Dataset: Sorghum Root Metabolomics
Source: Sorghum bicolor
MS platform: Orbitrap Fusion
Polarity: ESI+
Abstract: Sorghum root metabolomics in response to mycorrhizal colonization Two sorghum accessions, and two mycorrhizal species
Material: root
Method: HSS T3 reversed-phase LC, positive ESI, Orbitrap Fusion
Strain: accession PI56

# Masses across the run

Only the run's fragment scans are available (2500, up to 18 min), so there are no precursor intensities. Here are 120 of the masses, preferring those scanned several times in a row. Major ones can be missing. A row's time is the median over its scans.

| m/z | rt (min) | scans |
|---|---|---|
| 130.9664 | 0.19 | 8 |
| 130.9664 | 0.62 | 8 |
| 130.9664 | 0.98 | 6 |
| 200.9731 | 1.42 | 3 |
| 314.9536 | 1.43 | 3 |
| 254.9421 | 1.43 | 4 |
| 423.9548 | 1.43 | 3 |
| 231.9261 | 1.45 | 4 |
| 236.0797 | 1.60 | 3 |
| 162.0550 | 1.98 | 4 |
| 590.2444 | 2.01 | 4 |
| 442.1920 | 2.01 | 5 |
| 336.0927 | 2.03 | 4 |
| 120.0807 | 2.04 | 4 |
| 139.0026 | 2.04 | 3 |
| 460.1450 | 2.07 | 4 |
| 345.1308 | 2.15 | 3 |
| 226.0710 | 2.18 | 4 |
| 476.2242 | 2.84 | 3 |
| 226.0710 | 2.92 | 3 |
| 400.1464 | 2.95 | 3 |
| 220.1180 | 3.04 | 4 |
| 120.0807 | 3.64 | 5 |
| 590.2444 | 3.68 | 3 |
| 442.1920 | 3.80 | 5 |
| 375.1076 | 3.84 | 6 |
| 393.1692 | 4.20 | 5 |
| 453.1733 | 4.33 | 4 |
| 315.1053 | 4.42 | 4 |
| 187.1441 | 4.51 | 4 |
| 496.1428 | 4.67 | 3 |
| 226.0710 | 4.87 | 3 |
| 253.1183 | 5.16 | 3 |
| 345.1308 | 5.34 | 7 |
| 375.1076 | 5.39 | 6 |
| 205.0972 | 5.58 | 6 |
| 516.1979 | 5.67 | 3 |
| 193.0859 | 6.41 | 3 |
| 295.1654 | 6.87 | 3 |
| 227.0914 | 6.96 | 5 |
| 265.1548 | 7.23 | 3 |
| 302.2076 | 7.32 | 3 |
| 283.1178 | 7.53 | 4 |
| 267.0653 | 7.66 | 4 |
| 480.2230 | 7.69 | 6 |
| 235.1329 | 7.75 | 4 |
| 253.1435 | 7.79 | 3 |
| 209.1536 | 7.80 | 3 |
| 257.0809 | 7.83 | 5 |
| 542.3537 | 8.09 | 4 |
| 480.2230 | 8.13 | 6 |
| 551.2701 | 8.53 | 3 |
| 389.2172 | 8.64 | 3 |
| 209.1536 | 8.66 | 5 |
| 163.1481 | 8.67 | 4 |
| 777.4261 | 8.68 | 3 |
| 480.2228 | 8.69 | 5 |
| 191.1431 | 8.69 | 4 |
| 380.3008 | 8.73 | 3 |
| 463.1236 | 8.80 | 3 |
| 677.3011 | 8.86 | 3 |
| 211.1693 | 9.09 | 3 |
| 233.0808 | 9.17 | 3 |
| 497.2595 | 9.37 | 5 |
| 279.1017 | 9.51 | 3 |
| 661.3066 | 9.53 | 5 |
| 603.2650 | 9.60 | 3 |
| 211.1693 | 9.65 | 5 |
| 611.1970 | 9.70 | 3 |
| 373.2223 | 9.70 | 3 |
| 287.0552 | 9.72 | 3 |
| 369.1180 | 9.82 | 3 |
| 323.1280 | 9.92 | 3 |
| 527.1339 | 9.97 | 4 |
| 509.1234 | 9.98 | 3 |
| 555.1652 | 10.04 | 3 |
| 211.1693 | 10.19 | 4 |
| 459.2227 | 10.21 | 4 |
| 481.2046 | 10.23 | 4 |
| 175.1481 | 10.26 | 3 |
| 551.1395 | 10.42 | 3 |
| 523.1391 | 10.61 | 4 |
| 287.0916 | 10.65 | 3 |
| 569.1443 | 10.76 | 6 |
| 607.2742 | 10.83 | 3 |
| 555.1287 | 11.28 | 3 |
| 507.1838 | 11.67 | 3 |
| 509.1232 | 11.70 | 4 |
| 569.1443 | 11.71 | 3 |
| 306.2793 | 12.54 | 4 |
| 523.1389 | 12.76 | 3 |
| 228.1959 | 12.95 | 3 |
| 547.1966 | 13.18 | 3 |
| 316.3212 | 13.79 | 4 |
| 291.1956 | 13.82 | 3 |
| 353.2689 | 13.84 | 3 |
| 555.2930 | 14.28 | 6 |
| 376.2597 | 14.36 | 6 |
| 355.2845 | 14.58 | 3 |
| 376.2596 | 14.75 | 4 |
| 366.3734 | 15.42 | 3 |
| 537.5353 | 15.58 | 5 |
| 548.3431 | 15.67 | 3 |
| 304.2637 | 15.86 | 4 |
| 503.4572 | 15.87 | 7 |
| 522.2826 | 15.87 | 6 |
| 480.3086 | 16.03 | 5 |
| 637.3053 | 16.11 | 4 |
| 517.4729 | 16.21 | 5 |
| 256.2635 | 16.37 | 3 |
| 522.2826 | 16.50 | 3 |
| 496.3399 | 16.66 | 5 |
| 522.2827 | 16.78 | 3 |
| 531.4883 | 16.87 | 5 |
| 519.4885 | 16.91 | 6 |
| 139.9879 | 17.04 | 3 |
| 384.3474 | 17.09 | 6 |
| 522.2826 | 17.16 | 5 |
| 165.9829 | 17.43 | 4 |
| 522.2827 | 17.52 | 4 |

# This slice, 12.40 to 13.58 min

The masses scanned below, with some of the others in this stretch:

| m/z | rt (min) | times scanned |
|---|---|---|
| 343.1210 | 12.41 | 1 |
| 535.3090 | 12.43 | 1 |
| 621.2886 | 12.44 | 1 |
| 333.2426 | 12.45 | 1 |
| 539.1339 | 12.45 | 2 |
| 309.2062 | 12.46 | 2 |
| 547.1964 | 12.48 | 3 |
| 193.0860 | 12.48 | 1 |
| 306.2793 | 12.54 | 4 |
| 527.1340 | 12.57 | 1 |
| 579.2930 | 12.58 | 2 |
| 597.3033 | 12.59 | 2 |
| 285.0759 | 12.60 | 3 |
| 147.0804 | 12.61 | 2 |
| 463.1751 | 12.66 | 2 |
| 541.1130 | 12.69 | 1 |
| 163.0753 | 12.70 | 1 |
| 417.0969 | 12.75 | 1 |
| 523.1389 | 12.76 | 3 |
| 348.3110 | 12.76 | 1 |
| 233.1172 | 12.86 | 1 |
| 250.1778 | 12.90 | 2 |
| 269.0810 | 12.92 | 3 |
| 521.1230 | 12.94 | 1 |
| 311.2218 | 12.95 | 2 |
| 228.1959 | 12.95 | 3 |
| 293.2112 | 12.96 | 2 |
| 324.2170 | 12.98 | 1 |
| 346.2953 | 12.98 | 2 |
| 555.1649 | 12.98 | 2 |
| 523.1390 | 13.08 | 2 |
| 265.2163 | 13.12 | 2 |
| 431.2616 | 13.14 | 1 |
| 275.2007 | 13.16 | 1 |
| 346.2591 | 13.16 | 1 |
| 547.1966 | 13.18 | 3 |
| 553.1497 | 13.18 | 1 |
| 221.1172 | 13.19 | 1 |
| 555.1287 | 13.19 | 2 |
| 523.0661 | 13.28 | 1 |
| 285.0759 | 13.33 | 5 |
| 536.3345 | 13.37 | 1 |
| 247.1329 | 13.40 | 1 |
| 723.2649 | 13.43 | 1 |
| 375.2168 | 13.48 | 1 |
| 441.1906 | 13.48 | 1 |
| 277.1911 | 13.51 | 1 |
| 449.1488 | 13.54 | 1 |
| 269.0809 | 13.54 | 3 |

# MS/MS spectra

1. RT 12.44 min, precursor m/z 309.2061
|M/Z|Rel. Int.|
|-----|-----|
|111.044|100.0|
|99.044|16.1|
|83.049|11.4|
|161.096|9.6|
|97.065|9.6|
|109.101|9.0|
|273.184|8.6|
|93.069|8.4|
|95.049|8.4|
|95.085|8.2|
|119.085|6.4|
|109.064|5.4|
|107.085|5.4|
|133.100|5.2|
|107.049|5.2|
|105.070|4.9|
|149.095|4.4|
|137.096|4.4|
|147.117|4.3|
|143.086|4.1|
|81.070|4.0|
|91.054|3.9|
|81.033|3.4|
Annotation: The ion is C18H29O4+. (p = 0.99).
Peaks: m/z 273.184 C18H25O2+ (loss of 2 H2O) | m/z 161.096 C11H13O+ (loss of C7H16O3) | m/z 149.095 C10H13O+ (loss of C8H16O3) | m/z 147.117 C11H15+ (loss of C7H14O4) | m/z 143.086 C11H11+ | m/z 137.096 C9H13O+ (loss of C9H16O3) | m/z 133.100 C10H13+ (loss of C8H16O4) | m/z 119.085 C9H11+ (loss of C9H18O4) | m/z 111.044 C6H7O2+ (loss of C12H22O2) | m/z 109.101 C8H13+ | m/z 109.064 C7H9O+ | m/z 107.085 C8H11+ | m/z 107.049 C7H7O+ | m/z 105.070 C8H9+ | m/z 99.044 C5H7O2+ | m/z 97.065 C6H9O+ | m/z 95.085 C7H11+ | m/z 95.049 C6H7O+ | m/z 93.069 C7H9+ | m/z 83.049 C5H7O+

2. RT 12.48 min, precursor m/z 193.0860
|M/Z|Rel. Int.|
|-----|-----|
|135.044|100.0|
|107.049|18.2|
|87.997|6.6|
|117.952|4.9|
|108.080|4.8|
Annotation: Likely formula C11H12O3 ([M+H]+, ion C11H13O3+). (p = 0.88).
Peaks: m/z 135.044 C8H7O2+ (loss of C3H6O) | m/z 107.049 C7H7O+ (loss of C4H6O2)
Candidates for C11H12O3 [M+H]+, with the chance of each: Piperonyl acetone, CC(=O)CCc1ccc2c(c1)OCO2, p=26% | Helional, CC(C=O)Cc1ccc2c(c1)OCO2, p=6% | not listed, p=68%

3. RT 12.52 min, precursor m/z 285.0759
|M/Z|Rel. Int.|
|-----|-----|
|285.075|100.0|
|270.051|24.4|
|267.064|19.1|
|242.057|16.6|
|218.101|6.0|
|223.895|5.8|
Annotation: Likely formula C16H12O5 ([M+H]+, ion C16H13O5+). (p = 0.85).
Peaks: m/z 285.075 precursor | m/z 270.051 C15H10O5+• | m/z 267.064 C16H11O4+ (loss of H2O) | m/z 242.057 C14H10O4+•

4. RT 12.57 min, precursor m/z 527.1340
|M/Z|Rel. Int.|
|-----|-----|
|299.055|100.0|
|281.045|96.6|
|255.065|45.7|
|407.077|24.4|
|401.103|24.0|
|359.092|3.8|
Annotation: Likely formula C30H22O9 ([M+H]+, ion C30H23O9+).

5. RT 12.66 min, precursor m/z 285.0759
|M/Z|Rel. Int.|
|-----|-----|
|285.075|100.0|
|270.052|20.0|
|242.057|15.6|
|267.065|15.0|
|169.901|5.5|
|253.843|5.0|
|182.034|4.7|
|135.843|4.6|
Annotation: Likely formula C16H12O5 ([M+H]+, ion C16H13O5+). (p = 0.95).
Peaks: m/z 285.075 precursor | m/z 270.052 C15H10O5+• | m/z 267.065 C16H11O4+ (loss of H2O) | m/z 242.057 C14H10O4+•

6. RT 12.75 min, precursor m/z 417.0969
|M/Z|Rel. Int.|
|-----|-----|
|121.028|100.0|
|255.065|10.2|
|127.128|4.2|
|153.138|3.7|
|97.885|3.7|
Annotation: Best ion formula, uncertain: C24H17O7+. (p = 0.56).
Peaks: m/z 255.065 C15H11O4+ (loss of C9H6O3) | m/z 121.028 C7H5O2+

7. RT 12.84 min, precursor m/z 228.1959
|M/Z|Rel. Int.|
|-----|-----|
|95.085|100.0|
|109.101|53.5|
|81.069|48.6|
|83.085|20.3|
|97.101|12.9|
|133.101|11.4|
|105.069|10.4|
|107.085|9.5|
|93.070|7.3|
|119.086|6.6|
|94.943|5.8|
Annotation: The ion is C13H26NO2+. (p = 1.00).
Peaks: m/z 133.101 C10H13+ | m/z 119.086 C9H11+ | m/z 109.101 C8H13+ (loss of C5H13NO2) | m/z 107.085 C8H11+ | m/z 105.069 C8H9+ | m/z 97.101 C7H13+ (loss of C6H13NO2) | m/z 95.085 C7H11+ (loss of C6H15NO2) | m/z 93.070 C7H9+ | m/z 83.085 C6H11+ (loss of C7H15NO2) | m/z 81.069 C6H9+ (loss of C7H17NO2)

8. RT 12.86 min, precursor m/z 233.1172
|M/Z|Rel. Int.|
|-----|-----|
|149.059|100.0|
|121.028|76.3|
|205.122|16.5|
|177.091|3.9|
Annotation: The ion is C14H17O3+. (p = 1.00). Class: Organooxygen compounds.
Peaks: m/z 205.122 C13H17O2+ (loss of CO) | m/z 149.059 C9H9O2+ (loss of C5H8O) | m/z 121.028 C7H5O2+ (loss of C7H12O)

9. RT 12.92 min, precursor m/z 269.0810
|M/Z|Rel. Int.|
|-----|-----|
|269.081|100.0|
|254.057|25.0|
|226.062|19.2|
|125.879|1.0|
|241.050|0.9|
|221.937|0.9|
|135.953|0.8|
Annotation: The ion is C16H13O4+. (p = 1.00).
Peaks: m/z 269.081 precursor | m/z 254.057 C15H10O4+• | m/z 226.062 C14H10O3+•

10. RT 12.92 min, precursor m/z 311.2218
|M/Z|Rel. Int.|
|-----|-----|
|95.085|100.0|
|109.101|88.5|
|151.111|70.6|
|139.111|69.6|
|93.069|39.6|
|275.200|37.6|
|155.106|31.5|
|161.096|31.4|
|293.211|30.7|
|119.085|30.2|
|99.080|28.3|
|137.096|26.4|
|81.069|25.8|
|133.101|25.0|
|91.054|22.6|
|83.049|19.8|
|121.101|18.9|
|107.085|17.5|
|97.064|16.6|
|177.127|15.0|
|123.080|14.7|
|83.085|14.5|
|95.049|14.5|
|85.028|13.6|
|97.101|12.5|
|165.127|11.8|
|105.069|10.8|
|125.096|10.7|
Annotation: The ion is C18H31O4+. (p = 1.00).
Peaks: m/z 293.211 C18H29O3+ (loss of H2O) | m/z 275.200 C18H27O2+ (loss of 2 H2O) | m/z 177.127 C12H17O+ (loss of C6H14O3) | m/z 165.127 C11H17O+ (loss of C7H14O3) | m/z 161.096 C11H13O+ | m/z 155.106 C9H15O2+ (loss of C9H16O2) | m/z 151.111 C10H15O+ (loss of C8H16O3) | m/z 139.111 C9H15O+ (loss of C9H16O3) | m/z 137.096 C9H13O+ (loss of C9H18O3) | m/z 133.101 C10H13+ (loss of C8H18O4) | m/z 125.096 C8H13O+ (loss of C10H18O3) | m/z 123.080 C8H11O+ (loss of C10H20O3) | m/z 121.101 C9H13+ (loss of C9H18O4) | m/z 119.085 C9H11+ (loss of C9H20O4) | m/z 109.101 C8H13+ | m/z 107.085 C8H11+ | m/z 105.069 C8H9+ | m/z 99.080 C6H11O+ | m/z 97.101 C7H13+ | m/z 97.064 C6H9O+ | m/z 95.085 C7H11+ | m/z 95.049 C6H7O+ | m/z 93.069 C7H9+ | m/z 91.054 C7H7+ | m/z 85.028 C4H5O2+ | m/z 83.085 C6H11+ | m/z 83.049 C5H7O+ | m/z 81.069 C6H9+

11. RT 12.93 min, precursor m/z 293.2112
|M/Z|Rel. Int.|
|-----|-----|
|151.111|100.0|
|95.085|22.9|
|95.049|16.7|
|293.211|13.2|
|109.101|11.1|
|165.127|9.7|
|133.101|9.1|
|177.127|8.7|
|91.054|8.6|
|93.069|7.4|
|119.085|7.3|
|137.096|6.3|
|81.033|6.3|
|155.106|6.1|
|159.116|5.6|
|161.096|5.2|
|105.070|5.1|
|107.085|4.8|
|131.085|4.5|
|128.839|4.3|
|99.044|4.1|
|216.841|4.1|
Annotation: The ion is C18H29O3+. (p = 1.00).
Peaks: m/z 293.211 precursor | m/z 177.127 C12H17O+ (loss of C6H12O2) | m/z 165.127 C11H17O+ (loss of C7H12O2) | m/z 161.096 C11H13O+ (loss of C7H16O2) | m/z 159.116 C12H15+ (loss of C6H14O3) | m/z 155.106 C9H15O2+ (loss of C9H14O) | m/z 151.111 C10H15O+ (loss of C8H14O2) | m/z 137.096 C9H13O+ (loss of C9H16O2) | m/z 133.101 C10H13+ (loss of C8H16O3) | m/z 131.085 C10H11+ (loss of C8H18O3) | m/z 119.085 C9H11+ (loss of C9H18O3) | m/z 109.101 C8H13+ (loss of C10H16O3) | m/z 107.085 C8H11+ (loss of C10H18O3) | m/z 105.070 C8H9+ (loss of C10H20O3) | m/z 99.044 C5H7O2+ (loss of C13H22O) | m/z 95.085 C7H11+ (loss of C11H18O3) | m/z 95.049 C6H7O+ (loss of C12H22O2) | m/z 93.069 C7H9+ | m/z 91.054 C7H7+ | m/z 81.033 C5H5O+

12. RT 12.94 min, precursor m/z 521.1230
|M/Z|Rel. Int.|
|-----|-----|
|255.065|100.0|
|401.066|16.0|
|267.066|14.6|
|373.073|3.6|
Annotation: Best ion formula, uncertain: C31H21O8+. (p = 0.77).
Peaks: m/z 255.065 C15H11O4+

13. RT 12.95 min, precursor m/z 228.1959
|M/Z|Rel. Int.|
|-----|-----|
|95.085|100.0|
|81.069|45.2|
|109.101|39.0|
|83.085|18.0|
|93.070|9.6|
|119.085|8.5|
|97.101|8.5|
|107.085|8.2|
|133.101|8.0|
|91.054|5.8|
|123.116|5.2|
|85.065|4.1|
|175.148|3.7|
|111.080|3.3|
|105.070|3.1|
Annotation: The ion is C13H26NO2+. (p = 1.00).
Peaks: m/z 133.101 C10H13+ | m/z 123.116 C9H15+ (loss of C4H11NO2) | m/z 119.085 C9H11+ | m/z 109.101 C8H13+ (loss of C5H13NO2) | m/z 107.085 C8H11+ | m/z 97.101 C7H13+ (loss of C6H13NO2) | m/z 95.085 C7H11+ (loss of C6H15NO2) | m/z 93.070 C7H9+ | m/z 91.054 C7H7+ | m/z 85.065 C5H9O+ (loss of C8H17NO) | m/z 83.085 C6H11+ (loss of C7H15NO2) | m/z 81.069 C6H9+ (loss of C7H17NO2)

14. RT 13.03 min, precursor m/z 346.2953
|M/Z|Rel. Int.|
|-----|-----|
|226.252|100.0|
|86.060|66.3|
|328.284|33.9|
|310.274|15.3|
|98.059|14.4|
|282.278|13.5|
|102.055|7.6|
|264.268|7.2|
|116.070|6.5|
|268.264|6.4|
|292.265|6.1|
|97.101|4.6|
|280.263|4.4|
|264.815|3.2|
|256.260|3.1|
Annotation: Likely formula C19H39NO4 ([M+H]+, ion C19H40NO4+). (p = 0.97).
Peaks: m/z 328.284 C19H38NO3+ (loss of H2O) | m/z 310.274 C19H36NO2+ (loss of 2 H2O) | m/z 282.278 C18H36NO+ (loss of CH2O2 + H2O) | m/z 280.263 C18H34NO+ | m/z 264.268 C18H34N+ | m/z 226.252 C15H32N+ (loss of C4H8O4) | m/z 116.070 C5H10NO2+ | m/z 102.055 C4H8NO2+ | m/z 98.059 C5H8NO+ | m/z 97.101 C7H13+ | m/z 86.060 C4H8NO+
Candidates for C19H39NO4 [M+H]+, with the chance of each: CCCCCCCCCCCCCC(O)C1NC(CO)C(O)C1O, p=41% | 2-(hydroxymethyl)-1-tridecylpiperidine-3,4,5-triol, CCCCCCCCCCCCCN1CC(O)C(O)C(O)C1CO, p=5% | batzellaside C, CCCCCCCCCCCC(O)CC1CC(O)C(O)C(CO)N1, p=4% | CCCCCCCCCCCCC(O)C1C(O)C(O)C(CO)N1C (in silico), p=3% | not listed, p=47%

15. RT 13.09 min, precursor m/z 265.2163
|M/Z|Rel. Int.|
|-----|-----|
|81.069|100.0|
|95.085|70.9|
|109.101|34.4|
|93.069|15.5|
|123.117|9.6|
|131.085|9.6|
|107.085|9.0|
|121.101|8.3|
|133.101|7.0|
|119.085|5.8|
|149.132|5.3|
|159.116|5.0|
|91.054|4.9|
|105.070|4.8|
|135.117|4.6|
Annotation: The ion is C17H29O2+. (p = 1.00).
Peaks: m/z 149.132 C11H17+ (loss of C6H12O2) | m/z 135.117 C10H15+ (loss of C7H14O2) | m/z 133.101 C10H13+ (loss of C7H16O2) | m/z 131.085 C10H11+ | m/z 123.117 C9H15+ (loss of C8H14O2) | m/z 121.101 C9H13+ (loss of C8H16O2) | m/z 119.085 C9H11+ (loss of C8H18O2) | m/z 109.101 C8H13+ (loss of C9H16O2) | m/z 107.085 C8H11+ (loss of C9H18O2) | m/z 105.070 C8H9+ (loss of C9H20O2) | m/z 95.085 C7H11+ (loss of C10H18O2) | m/z 93.069 C7H9+ (loss of C10H20O2) | m/z 91.054 C7H7+ (loss of C10H22O2) | m/z 81.069 C6H9+ (loss of C11H20O2)

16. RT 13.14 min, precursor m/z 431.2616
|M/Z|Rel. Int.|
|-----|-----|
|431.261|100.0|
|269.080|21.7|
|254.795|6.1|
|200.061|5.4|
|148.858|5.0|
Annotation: Best ion formula, uncertain: C20H40NaO8+. This ion alone may not settle the call.

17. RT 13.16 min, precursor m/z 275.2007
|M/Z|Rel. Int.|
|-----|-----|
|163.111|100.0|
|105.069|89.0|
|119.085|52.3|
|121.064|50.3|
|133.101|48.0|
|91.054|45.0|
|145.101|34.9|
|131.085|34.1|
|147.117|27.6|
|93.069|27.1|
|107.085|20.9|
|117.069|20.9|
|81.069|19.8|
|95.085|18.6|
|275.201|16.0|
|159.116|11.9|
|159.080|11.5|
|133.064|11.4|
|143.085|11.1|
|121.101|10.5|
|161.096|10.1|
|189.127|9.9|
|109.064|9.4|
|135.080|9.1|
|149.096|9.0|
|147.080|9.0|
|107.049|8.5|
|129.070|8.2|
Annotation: The ion is C18H27O2+. (p = 1.00).
Peaks: m/z 275.201 precursor | m/z 189.127 C13H17O+ (loss of C5H10O) | m/z 163.111 C11H15O+ (loss of C7H12O) | m/z 161.096 C11H13O+ (loss of C7H14O) | m/z 159.116 C12H15+ (loss of C6H12O2) | m/z 159.080 C11H11O+ (loss of C7H16O) | m/z 149.096 C10H13O+ (loss of C8H14O) | m/z 147.117 C11H15+ (loss of C7H12O2) | m/z 147.080 C10H11O+ (loss of C8H16O) | m/z 145.101 C11H13+ (loss of C7H14O2) | m/z 143.085 C11H11+ (loss of C7H16O2) | m/z 135.080 C9H11O+ (loss of C9H16O) | m/z 133.101 C10H13+ (loss of C8H14O2) | m/z 133.064 C9H9O+ (loss of C9H18O) | m/z 131.085 C10H11+ (loss of C8H16O2) | m/z 129.070 C10H9+ (loss of C8H18O2) | m/z 121.101 C9H13+ (loss of C9H14O2) | m/z 121.064 C8H9O+ (loss of C10H18O) | m/z 119.085 C9H11+ (loss of C9H16O2) | m/z 117.069 C9H9+ (loss of C9H18O2) | m/z 109.064 C7H9O+ (loss of C11H18O) | m/z 107.085 C8H11+ (loss of C10H16O2) | m/z 107.049 C7H7O+ (loss of C11H20O) | m/z 105.069 C8H9+ (loss of C10H18O2) | m/z 95.085 C7H11+ (loss of C11H16O2) | m/z 93.069 C7H9+ (loss of C11H18O2) | m/z 91.054 C7H7+ (loss of C11H20O2) | m/z 81.069 C6H9+ (loss of C12H18O2)

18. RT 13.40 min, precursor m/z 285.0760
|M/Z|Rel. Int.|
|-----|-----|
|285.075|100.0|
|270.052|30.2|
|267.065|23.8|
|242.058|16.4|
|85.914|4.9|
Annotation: Likely formula C16H12O5 ([M+H]+, ion C16H13O5+). (p = 0.98).
Peaks: m/z 285.075 precursor | m/z 270.052 C15H10O5+• | m/z 267.065 C16H11O4+ (loss of H2O)

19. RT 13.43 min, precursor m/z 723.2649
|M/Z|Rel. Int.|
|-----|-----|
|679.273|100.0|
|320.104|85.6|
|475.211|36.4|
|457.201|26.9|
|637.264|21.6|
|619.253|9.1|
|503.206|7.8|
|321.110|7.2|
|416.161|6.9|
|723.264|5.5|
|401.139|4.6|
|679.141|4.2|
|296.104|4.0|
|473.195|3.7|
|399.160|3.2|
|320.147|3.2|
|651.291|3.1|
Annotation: Precursor loses CO2 to 679.273, C3H2O3 to 637.264.

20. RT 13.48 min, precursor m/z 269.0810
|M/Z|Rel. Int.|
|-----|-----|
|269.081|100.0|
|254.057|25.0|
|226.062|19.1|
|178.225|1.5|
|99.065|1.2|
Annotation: Likely formula C16H12O4 ([M+H]+, ion C16H13O4+). (p = 0.92).
Peaks: m/z 269.081 precursor | m/z 254.057 C15H10O4+• | m/z 226.062 C14H10O3+•
Candidates for C16H12O4 [M+H]+, with the chance of each: Tectochrysin, COc1cc(O)c2c(=O)cc(-c3ccccc3)oc2c1, p=20% | Trigraecum, COc1cc2c(=O)cc(-c3ccccc3)oc2cc1O, p=4% | not listed, p=76%

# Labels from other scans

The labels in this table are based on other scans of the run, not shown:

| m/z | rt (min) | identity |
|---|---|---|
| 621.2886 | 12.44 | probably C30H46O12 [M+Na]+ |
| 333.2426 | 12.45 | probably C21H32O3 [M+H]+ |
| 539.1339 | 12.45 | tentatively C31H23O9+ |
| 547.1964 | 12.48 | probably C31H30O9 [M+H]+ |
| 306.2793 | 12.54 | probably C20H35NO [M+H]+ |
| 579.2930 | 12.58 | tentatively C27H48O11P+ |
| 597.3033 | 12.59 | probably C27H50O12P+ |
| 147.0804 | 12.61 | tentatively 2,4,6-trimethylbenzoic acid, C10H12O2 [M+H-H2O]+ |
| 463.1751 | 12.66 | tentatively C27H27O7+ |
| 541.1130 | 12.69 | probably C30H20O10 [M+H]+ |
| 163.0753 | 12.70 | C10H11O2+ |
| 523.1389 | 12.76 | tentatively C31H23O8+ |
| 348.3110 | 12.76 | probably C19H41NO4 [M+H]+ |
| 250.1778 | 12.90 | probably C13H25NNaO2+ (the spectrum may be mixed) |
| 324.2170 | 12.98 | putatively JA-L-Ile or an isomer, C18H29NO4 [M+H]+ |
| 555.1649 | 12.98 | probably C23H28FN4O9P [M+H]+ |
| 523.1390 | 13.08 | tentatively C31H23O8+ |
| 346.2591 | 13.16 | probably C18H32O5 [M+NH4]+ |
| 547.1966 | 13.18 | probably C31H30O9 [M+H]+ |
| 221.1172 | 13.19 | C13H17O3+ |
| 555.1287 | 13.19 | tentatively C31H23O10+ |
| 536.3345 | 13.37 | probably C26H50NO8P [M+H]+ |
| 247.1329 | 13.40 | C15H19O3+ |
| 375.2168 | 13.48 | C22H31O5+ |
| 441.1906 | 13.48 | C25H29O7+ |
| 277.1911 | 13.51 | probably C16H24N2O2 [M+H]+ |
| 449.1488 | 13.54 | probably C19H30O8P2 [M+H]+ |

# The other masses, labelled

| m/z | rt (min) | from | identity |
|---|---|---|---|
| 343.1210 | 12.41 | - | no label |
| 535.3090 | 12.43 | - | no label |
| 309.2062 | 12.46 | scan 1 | C18H29O4+ |
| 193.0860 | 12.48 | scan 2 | probably C11H12O3 [M+H]+ |
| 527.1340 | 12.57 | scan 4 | probably C30H22O9 [M+H]+ |
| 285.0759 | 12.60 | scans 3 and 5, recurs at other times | probably C16H12O5 [M+H]+ (perhaps background, or a peak's tail) |
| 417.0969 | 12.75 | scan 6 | tentatively C24H17O7+ |
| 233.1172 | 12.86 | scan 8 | C14H17O3+ |
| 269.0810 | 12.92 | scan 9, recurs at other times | C16H13O4+ (perhaps background, or a peak's tail) |
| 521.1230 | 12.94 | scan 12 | tentatively C31H21O8+ |
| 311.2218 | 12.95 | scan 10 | C18H31O4+ |
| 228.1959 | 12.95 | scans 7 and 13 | C13H26NO2+ |
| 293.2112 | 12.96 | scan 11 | C18H29O3+ |
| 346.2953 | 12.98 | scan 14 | probably C19H39NO4 [M+H]+ |
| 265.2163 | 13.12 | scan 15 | C17H29O2+ |
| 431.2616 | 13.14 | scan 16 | tentatively C20H40NaO8+ |
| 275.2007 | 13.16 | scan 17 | C18H27O2+ |
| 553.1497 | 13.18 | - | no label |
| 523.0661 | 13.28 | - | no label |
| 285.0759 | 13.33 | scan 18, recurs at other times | probably C16H12O5 [M+H]+ (perhaps background, or a peak's tail) |
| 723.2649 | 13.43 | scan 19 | no label |
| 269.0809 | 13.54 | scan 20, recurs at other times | probably C16H12O4 [M+H]+ (perhaps background, or a peak's tail) |